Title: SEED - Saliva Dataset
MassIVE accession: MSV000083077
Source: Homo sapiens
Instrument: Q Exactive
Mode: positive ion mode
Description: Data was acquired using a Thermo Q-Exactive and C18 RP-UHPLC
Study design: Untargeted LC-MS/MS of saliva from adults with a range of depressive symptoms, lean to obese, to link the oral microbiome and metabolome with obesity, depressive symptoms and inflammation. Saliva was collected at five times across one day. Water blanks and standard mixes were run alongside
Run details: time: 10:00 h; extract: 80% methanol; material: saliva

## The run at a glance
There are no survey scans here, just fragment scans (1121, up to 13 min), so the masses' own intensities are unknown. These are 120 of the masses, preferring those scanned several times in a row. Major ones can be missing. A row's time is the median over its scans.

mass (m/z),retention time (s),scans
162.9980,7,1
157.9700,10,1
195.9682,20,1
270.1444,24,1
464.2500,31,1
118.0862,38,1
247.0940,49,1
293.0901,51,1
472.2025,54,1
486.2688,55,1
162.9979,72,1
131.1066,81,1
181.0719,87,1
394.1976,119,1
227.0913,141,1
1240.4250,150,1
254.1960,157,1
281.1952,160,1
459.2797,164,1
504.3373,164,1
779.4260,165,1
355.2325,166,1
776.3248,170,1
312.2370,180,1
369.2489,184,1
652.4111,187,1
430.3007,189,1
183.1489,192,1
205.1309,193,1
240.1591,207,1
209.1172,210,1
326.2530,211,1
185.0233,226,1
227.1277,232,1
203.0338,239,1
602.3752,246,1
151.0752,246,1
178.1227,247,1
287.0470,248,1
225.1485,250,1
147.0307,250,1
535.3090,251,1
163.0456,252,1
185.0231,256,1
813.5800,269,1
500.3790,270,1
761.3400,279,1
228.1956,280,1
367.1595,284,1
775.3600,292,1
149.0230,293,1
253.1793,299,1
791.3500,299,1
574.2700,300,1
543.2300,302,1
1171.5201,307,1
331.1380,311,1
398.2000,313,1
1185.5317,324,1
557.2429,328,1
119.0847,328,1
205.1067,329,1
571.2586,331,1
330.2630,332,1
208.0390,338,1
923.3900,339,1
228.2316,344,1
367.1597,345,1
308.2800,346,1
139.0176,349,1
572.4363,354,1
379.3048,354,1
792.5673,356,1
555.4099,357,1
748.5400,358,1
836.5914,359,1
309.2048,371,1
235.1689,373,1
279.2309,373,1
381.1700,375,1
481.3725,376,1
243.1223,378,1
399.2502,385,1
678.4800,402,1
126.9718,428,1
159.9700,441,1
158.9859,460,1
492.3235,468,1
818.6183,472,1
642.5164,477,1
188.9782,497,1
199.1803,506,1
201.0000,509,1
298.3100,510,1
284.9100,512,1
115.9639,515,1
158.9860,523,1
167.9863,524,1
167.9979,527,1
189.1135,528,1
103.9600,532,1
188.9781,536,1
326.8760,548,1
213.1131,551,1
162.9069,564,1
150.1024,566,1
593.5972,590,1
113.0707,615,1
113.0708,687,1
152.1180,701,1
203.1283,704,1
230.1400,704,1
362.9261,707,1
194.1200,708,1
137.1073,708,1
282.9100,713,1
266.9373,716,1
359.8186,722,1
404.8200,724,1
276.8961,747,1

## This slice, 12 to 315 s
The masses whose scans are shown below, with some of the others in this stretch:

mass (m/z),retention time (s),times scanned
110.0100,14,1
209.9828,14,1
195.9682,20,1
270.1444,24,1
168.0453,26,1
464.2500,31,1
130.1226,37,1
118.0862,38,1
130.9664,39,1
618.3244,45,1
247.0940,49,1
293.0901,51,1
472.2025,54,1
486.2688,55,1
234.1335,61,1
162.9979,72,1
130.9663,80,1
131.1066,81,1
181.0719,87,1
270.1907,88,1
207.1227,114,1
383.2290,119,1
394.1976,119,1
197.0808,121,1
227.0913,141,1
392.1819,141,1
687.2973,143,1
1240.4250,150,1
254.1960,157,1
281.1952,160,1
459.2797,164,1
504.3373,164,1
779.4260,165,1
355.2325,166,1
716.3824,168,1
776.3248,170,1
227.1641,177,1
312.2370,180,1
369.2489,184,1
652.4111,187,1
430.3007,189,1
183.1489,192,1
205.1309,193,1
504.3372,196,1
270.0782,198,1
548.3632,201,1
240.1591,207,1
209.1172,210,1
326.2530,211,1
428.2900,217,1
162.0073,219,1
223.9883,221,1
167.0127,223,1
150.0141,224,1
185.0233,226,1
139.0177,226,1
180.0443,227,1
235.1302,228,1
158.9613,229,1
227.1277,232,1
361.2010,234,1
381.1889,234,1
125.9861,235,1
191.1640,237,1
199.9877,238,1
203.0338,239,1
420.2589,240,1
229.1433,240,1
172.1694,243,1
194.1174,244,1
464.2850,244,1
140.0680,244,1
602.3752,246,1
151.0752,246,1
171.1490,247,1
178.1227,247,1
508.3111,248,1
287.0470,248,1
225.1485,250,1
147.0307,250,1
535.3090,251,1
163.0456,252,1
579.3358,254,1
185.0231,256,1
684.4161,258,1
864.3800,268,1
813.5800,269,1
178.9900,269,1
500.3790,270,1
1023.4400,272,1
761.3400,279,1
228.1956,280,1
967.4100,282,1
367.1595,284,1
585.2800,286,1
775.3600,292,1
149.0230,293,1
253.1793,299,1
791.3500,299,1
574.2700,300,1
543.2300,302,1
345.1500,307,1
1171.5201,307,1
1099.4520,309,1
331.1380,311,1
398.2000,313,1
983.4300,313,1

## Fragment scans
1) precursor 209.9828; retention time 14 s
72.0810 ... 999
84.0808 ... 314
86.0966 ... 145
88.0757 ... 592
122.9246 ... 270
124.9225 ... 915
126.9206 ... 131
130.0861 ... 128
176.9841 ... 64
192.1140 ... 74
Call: No confident formula. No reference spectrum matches.

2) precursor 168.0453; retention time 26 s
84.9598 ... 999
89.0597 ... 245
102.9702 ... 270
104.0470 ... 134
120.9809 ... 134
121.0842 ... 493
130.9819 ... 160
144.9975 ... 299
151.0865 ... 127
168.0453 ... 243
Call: The ion is C6H11NNaOS+. Another ion of the same compound would help confirm this.

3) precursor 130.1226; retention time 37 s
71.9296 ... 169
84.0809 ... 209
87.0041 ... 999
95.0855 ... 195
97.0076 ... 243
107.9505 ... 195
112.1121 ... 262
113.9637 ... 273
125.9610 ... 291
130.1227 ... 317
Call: Losses from the precursor: H2O to 112.1121, H2O + NH3 to 95.0855, C2H6O to 84.0809. Fragments: 112.1121 C7H14N+, 84.0809 C5H10N+. Ion C7H16NO+, likely [M+H]+ of C7H15NO; structure open. Much of the strong signal is not assigned to this ion.

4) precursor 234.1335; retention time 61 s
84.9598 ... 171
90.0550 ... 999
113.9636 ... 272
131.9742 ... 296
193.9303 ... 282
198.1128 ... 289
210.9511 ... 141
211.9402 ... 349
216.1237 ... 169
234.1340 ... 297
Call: Losses from the precursor: H2O to 216.1237, 2 H2O to 198.1128. Ion C10H20NO5+, likely [M+H]+ of C10H19NO5; structure open.

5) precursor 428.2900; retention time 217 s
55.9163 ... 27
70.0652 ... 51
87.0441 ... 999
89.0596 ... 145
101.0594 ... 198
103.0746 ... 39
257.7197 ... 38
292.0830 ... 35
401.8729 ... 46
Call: Fragments with one fitting formula: 101.0594 C5H9O2+, 89.0596 C4H9O2+, 87.0441 C4H7O2+, 70.0652 C4H8N+. Ranked ion formulas (unconfirmed): C25H38N3O3+ 0.68. If right, neutral C25H37N3O3, [M+H]+. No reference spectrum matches.

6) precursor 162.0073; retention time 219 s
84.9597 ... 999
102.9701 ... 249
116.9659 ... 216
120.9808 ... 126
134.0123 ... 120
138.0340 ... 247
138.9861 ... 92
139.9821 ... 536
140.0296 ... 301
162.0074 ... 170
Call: Likely inorganic or metal-containing ion.

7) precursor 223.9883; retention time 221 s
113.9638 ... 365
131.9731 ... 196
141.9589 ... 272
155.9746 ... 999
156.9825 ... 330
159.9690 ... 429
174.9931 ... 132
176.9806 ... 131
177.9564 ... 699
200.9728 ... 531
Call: Likely inorganic or metal-containing ion.

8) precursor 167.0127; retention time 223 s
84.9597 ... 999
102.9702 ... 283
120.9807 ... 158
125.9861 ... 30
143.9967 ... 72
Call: Likely inorganic or metal-containing ion.

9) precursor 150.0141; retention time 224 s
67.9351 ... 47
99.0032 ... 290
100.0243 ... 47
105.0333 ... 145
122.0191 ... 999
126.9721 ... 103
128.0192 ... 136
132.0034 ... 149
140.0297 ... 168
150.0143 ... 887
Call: Losses from the precursor: H2O to 132.0034, CO to 122.0191. No confident formula. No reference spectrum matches.

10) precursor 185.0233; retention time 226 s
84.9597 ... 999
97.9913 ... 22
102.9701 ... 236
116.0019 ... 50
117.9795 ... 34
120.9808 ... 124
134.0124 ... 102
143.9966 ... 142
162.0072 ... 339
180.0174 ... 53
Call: Likely calcium adduct ion: CaC5H9N2O3+.

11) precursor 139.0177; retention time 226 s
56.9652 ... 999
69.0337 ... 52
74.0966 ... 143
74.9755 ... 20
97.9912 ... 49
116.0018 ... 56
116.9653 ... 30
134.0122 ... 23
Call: Likely inorganic or metal-containing ion.

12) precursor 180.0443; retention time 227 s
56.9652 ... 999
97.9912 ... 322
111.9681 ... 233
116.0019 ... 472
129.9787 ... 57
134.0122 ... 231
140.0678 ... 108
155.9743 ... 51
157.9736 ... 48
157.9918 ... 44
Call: Likely calcium adduct ion: CaC6H10N3O+.

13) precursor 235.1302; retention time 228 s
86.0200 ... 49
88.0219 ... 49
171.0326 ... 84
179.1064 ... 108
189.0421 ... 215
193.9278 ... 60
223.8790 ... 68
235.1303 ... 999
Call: The ion is C12H20NaO3+. Another ion of the same compound would help confirm this.

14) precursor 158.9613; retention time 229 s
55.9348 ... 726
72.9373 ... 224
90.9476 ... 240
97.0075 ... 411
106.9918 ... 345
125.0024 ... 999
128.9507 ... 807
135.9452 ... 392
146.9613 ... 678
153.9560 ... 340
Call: Likely salt cluster ion.

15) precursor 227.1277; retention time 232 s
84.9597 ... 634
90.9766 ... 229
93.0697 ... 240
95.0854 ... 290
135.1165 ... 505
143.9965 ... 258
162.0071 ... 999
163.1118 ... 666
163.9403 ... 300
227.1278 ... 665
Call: Losses from the precursor: CH2O2 + H2O to 163.1118, C5H8O4 to 95.0854. Assigned product ions: 163.1118 C11H15O+, 135.1165 C10H15+, 95.0854 C7H11+, 93.0697 C7H9+. Ion C12H19O4+, likely [M+H]+ of C12H18O4; structure open.

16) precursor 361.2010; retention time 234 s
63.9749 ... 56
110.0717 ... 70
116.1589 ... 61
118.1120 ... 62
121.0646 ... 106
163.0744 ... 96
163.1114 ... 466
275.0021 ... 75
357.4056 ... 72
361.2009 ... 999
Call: Ion formula probably C21H29O5+.

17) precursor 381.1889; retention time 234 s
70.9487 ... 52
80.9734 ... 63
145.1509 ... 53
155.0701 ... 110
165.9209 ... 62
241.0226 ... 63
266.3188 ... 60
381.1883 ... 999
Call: Ion formula probably C18H30NaO7+. Another ion of the same compound would help confirm this.

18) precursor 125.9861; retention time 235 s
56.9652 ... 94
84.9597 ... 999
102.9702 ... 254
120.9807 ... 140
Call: Likely calcium adduct ion: CaC3H4NO2+.

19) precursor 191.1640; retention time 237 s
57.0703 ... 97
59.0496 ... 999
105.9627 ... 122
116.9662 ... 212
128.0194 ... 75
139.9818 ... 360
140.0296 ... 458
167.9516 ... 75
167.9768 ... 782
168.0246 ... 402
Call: Ion C10H23O3+, likely [M+H]+ of C10H22O3; structure open. Much of the strong signal is not assigned to this ion.

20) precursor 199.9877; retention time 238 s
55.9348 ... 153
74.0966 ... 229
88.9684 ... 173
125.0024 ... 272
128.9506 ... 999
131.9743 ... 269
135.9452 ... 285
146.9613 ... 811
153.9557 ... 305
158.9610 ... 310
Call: Likely inorganic or metal-containing ion.

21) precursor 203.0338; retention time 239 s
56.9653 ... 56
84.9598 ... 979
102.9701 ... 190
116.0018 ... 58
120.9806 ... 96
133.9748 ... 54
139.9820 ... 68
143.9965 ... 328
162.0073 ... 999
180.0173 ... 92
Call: Likely calcium adduct ion: CaC5H11N2O4+.

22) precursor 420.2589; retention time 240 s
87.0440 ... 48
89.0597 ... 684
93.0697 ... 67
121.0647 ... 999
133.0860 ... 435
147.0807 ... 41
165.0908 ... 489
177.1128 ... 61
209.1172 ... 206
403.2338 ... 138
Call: Losses from the precursor: NH3 to 403.2338. [M+NH4]+ of C20H34O8, probably OCCOCCOCCOCCOCCOCCOCCOc1ccccc1. Class: Phenol ethers.
Ranked candidates for C20H34O8 [M+NH4]+: OCCOCCOCCOCCOCCOCCOCCOc1ccccc1 (0.78); something else (0.22)

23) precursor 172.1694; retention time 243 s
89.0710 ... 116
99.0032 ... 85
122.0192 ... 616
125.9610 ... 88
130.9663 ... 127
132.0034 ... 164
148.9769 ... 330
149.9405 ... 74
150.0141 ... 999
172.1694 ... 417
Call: The ion is C10H22NO+. Much of the strong signal is not assigned to this ion.

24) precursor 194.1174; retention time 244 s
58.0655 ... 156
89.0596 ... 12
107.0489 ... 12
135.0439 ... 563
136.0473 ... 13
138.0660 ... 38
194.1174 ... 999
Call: Losses from the precursor: C3H9N to 135.0439. [M]+ of C11H16NO2; best candidate, uncertain: (4-carboxyphenyl)methyl-trimethylazanium, C[N+](C)(C)Cc1ccc(C(=O)O)cc1.
Ranked candidates for C11H16NO2 [M]+: (4-carboxyphenyl)methyl-trimethylazanium, C[N+](C)(C)Cc1ccc(C(=O)O)cc1 (0.57); (3-carboxyphenyl)methyl-trimethylazanium, C[N+](C)(C)Cc1cccc(C(=O)O)c1 (0.06); something else (0.37)

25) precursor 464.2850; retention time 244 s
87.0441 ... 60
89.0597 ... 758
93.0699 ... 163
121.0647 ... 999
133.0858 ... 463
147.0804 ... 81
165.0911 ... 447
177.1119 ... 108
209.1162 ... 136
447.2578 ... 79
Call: [M+NH4]+ of C22H38O9; best candidate, uncertain: OCCOCCOCCOCCOCCOCCOCCOCCOc1ccccc1.
Ranked candidates for C22H38O9 [M+NH4]+: OCCOCCOCCOCCOCCOCCOCCOCCOc1ccccc1 (0.68); something else (0.32)

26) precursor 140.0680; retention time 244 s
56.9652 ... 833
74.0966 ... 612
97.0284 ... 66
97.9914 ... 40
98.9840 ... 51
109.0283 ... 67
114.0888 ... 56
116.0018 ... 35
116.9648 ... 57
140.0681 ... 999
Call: The ion is C5H11NNaO2+. Another ion of the same compound would help confirm this. Much of the strong signal is not assigned to this ion.

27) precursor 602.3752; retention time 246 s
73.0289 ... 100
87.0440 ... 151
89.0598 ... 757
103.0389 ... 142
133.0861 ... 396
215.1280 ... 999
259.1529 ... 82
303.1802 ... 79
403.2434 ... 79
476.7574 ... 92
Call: Ion formula probably C27H56NO13+.
Ranked candidates for C27H52O13 [M+NH4]+: O=C(O)CCCCCCCC(=O)OCCOCCOCCOCCOCCOCCOCCOCCOCCO (in silico) (0.06); C#CCOCCOCCOCCOCCOCCOCCOCCOCCOCCOCCOCCOCCO (0.05); something else (0.89)

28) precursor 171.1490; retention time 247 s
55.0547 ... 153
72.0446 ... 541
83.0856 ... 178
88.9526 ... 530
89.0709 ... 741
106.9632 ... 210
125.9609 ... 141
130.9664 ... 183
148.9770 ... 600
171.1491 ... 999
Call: The ion is C9H19N2O+.

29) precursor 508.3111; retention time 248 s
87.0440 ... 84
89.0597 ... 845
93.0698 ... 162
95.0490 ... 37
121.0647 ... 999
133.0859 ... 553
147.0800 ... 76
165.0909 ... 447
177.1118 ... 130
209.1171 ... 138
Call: Assigned ions: 165.0909 C10H13O2+, 133.0859 C6H13O3+, 121.0647 C8H9O+, 89.0597 C4H9O2+. [M+NH4]+ of C24H42O10, probably OCCOCCOCCOCCOCCOCCOCCOCCOCCOc1ccccc1.
Ranked candidates for C24H42O10 [M+NH4]+: OCCOCCOCCOCCOCCOCCOCCOCCOCCOc1ccccc1 (0.76); something else (0.24)

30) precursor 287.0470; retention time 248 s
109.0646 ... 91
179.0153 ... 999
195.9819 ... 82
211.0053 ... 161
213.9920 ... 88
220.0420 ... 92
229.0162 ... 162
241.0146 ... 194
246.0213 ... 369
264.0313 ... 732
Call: Likely iron adduct ion: FeC13H15N2O2+.

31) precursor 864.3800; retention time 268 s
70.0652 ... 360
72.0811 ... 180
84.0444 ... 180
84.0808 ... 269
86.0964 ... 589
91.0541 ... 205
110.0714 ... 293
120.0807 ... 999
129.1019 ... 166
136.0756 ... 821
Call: Fragments with one fitting formula: 136.0756 C8H10NO+, 120.0807 C8H10N+, 110.0714 C5H8N3+, 86.0964 C5H12N+, 70.0652 C4H8N+. Often a marker: 136.0756 (tyrosine immonium), 120.0807 (phenylalanine immonium), 110.0714 (histidine immonium); isomers are possible. No confident formula. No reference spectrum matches.

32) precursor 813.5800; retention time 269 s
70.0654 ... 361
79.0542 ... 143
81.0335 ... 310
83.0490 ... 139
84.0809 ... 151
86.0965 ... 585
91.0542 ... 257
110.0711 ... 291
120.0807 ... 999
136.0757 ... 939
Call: Fragments with one fitting formula: 136.0757 C8H10NO+, 120.0807 C8H10N+, 86.0965 C5H12N+, 81.0335 C5H5O+, 70.0654 C4H8N+. Often a marker: 136.0757 (tyrosine immonium), 120.0807 (phenylalanine immonium), 86.0965 (leucine or isoleucine immonium); isomers are possible. No confident formula. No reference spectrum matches.

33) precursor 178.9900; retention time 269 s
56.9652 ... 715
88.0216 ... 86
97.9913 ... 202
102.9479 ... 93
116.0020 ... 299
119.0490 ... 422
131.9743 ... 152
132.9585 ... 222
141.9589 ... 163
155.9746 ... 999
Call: Likely inorganic or metal-containing ion.

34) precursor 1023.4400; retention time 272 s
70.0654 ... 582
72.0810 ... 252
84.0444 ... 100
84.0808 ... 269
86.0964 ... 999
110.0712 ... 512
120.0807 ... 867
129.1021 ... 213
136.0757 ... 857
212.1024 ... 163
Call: Fragments with one fitting formula: 136.0757 C8H10NO+, 120.0807 C8H10N+, 110.0712 C5H8N3+, 86.0964 C5H12N+, 70.0654 C4H8N+. Often a marker: 136.0757 (tyrosine immonium), 120.0807 (phenylalanine immonium), 110.0712 (histidine immonium); isomers are possible. No confident formula. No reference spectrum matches.

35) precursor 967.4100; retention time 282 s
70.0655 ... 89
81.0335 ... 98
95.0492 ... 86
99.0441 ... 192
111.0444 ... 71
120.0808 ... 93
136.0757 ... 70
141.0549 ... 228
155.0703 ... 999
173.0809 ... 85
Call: Fragments with one fitting formula: 155.0703 C8H11O3+, 141.0549 C7H9O3+, 120.0808 C8H10N+, 99.0441 C5H7O2+, 81.0335 C5H5O+. No confident formula. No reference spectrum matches.

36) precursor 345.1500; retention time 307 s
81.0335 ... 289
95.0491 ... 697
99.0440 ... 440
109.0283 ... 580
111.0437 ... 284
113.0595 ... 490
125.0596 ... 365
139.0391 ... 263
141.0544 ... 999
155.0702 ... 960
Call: Fragments with one fitting formula: 155.0702 C8H11O3+, 141.0544 C7H9O3+, 113.0595 C6H9O2+, 109.0283 C6H5O2+, 95.0491 C6H7O+. No confident formula. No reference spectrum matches.

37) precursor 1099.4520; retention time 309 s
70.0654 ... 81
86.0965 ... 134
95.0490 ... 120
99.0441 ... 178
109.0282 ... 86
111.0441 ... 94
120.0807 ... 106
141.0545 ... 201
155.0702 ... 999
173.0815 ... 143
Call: Fragments with one fitting formula: 155.0702 C8H11O3+, 141.0545 C7H9O3+, 99.0441 C5H7O2+, 95.0490 C6H7O+, 86.0965 C5H12N+. No confident formula. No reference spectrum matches.

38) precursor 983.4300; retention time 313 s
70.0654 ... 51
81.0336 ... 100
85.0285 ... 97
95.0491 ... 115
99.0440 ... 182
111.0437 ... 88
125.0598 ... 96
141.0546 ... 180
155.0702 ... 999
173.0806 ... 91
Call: Fragments with one fitting formula: 155.0702 C8H11O3+, 141.0546 C7H9O3+, 99.0440 C5H7O2+, 95.0491 C6H7O+, 81.0336 C5H5O+. No confident formula. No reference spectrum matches.

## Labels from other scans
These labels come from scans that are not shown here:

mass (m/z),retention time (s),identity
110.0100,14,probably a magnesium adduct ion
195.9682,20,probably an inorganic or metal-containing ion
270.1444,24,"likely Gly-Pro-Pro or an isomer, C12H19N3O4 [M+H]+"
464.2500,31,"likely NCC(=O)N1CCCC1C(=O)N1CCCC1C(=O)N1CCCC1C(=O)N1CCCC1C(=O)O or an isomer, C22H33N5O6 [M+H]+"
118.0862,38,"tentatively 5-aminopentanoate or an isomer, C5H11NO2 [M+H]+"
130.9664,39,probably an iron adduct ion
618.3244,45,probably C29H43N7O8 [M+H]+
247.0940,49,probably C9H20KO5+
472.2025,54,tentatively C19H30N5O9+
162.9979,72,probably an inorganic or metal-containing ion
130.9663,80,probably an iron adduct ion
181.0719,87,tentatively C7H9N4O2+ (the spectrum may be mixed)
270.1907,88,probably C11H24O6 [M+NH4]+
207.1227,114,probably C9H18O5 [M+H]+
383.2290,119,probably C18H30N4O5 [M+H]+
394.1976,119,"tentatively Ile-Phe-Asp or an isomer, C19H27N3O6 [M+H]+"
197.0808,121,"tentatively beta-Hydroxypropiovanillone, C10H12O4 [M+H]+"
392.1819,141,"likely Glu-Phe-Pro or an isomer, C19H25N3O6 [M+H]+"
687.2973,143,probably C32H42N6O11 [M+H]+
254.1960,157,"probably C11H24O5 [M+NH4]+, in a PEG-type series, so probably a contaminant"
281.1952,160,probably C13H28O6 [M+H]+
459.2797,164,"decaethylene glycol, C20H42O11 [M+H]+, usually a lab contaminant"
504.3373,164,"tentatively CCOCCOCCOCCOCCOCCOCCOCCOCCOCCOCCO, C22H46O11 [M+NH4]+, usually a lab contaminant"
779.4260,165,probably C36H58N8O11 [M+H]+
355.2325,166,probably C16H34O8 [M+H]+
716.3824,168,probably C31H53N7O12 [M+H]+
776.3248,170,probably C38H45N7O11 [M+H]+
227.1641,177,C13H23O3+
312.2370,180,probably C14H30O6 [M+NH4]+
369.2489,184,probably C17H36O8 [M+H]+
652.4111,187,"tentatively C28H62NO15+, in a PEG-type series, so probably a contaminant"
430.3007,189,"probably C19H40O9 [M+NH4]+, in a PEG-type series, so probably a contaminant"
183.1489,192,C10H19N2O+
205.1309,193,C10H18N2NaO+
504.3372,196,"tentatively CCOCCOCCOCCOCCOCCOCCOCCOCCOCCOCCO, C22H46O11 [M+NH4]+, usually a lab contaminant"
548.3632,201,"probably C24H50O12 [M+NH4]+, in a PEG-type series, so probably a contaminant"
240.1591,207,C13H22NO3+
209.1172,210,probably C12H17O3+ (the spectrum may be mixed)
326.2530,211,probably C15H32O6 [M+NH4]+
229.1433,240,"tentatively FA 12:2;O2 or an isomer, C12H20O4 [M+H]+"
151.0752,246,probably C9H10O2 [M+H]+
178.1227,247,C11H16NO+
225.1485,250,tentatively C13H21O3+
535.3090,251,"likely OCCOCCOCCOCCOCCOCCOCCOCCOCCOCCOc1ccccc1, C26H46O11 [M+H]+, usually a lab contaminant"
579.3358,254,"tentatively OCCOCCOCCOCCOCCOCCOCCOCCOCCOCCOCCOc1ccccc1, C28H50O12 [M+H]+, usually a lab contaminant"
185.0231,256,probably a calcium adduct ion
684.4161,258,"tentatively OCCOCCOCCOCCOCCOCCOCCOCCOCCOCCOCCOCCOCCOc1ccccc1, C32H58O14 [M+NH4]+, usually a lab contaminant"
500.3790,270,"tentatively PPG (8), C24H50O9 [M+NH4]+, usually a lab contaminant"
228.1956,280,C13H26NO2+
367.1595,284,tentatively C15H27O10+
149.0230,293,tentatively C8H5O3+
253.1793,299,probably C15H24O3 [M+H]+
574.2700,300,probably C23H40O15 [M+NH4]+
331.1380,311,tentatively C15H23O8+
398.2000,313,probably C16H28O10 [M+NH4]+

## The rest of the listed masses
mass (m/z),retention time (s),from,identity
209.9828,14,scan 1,no label
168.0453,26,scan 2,probably C6H11NNaOS+
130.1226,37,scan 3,probably C7H15NO [M+H]+ (the spectrum may be mixed)
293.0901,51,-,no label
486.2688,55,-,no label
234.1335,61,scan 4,probably C10H19NO5 [M+H]+
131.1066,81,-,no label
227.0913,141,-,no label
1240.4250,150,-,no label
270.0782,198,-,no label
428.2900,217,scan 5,no label
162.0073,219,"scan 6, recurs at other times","probably an inorganic or metal-containing ion (perhaps background, or a peak's tail)"
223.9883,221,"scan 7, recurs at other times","probably an inorganic or metal-containing ion (perhaps background, or a peak's tail)"
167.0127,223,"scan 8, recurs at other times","probably an inorganic or metal-containing ion (perhaps background, or a peak's tail)"
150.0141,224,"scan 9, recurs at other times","no label (perhaps background, or a peak's tail)"
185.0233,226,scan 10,probably a calcium adduct ion
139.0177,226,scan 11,probably an inorganic or metal-containing ion
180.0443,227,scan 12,probably a calcium adduct ion
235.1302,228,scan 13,probably C12H20NaO3+
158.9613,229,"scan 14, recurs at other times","probably a salt cluster ion (perhaps background, or a peak's tail)"
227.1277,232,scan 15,probably C12H18O4 [M+H]+
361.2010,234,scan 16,tentatively C21H29O5+
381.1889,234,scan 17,tentatively C18H30NaO7+
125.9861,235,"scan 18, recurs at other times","probably a calcium adduct ion (perhaps background, or a peak's tail)"
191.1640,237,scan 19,probably C10H22O3 [M+H]+ (the spectrum may be mixed)
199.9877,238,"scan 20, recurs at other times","probably an inorganic or metal-containing ion (perhaps background, or a peak's tail)"
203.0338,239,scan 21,probably a calcium adduct ion
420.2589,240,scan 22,"likely OCCOCCOCCOCCOCCOCCOCCOc1ccccc1, C20H34O8 [M+NH4]+, usually a lab contaminant"
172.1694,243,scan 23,probably C10H22NO+ (the spectrum may be mixed)
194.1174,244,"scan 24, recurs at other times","tentatively (4-carboxyphenyl)methyl-trimethylazanium, C11H16NO2 [M]+, usually a lab contaminant (perhaps background, or a peak's tail)"
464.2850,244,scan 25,"tentatively OCCOCCOCCOCCOCCOCCOCCOCCOc1ccccc1, C22H38O9 [M+NH4]+, usually a lab contaminant"
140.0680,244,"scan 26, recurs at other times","probably C5H11NNaO2+ (the spectrum may be mixed) (perhaps background, or a peak's tail)"
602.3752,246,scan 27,tentatively C27H56NO13+
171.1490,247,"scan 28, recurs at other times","probably C9H19N2O+ (perhaps background, or a peak's tail)"
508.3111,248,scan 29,"likely OCCOCCOCCOCCOCCOCCOCCOCCOCCOc1ccccc1, C24H42O10 [M+NH4]+, usually a lab contaminant"
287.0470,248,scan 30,probably an iron adduct ion
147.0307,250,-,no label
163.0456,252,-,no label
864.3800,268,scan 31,no label
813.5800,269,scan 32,no label
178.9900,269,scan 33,probably an inorganic or metal-containing ion
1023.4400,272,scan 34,no label
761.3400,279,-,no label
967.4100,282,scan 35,no label
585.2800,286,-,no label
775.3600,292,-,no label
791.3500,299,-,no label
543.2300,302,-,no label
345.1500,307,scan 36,no label
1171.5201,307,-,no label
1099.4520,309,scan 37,no label
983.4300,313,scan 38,no label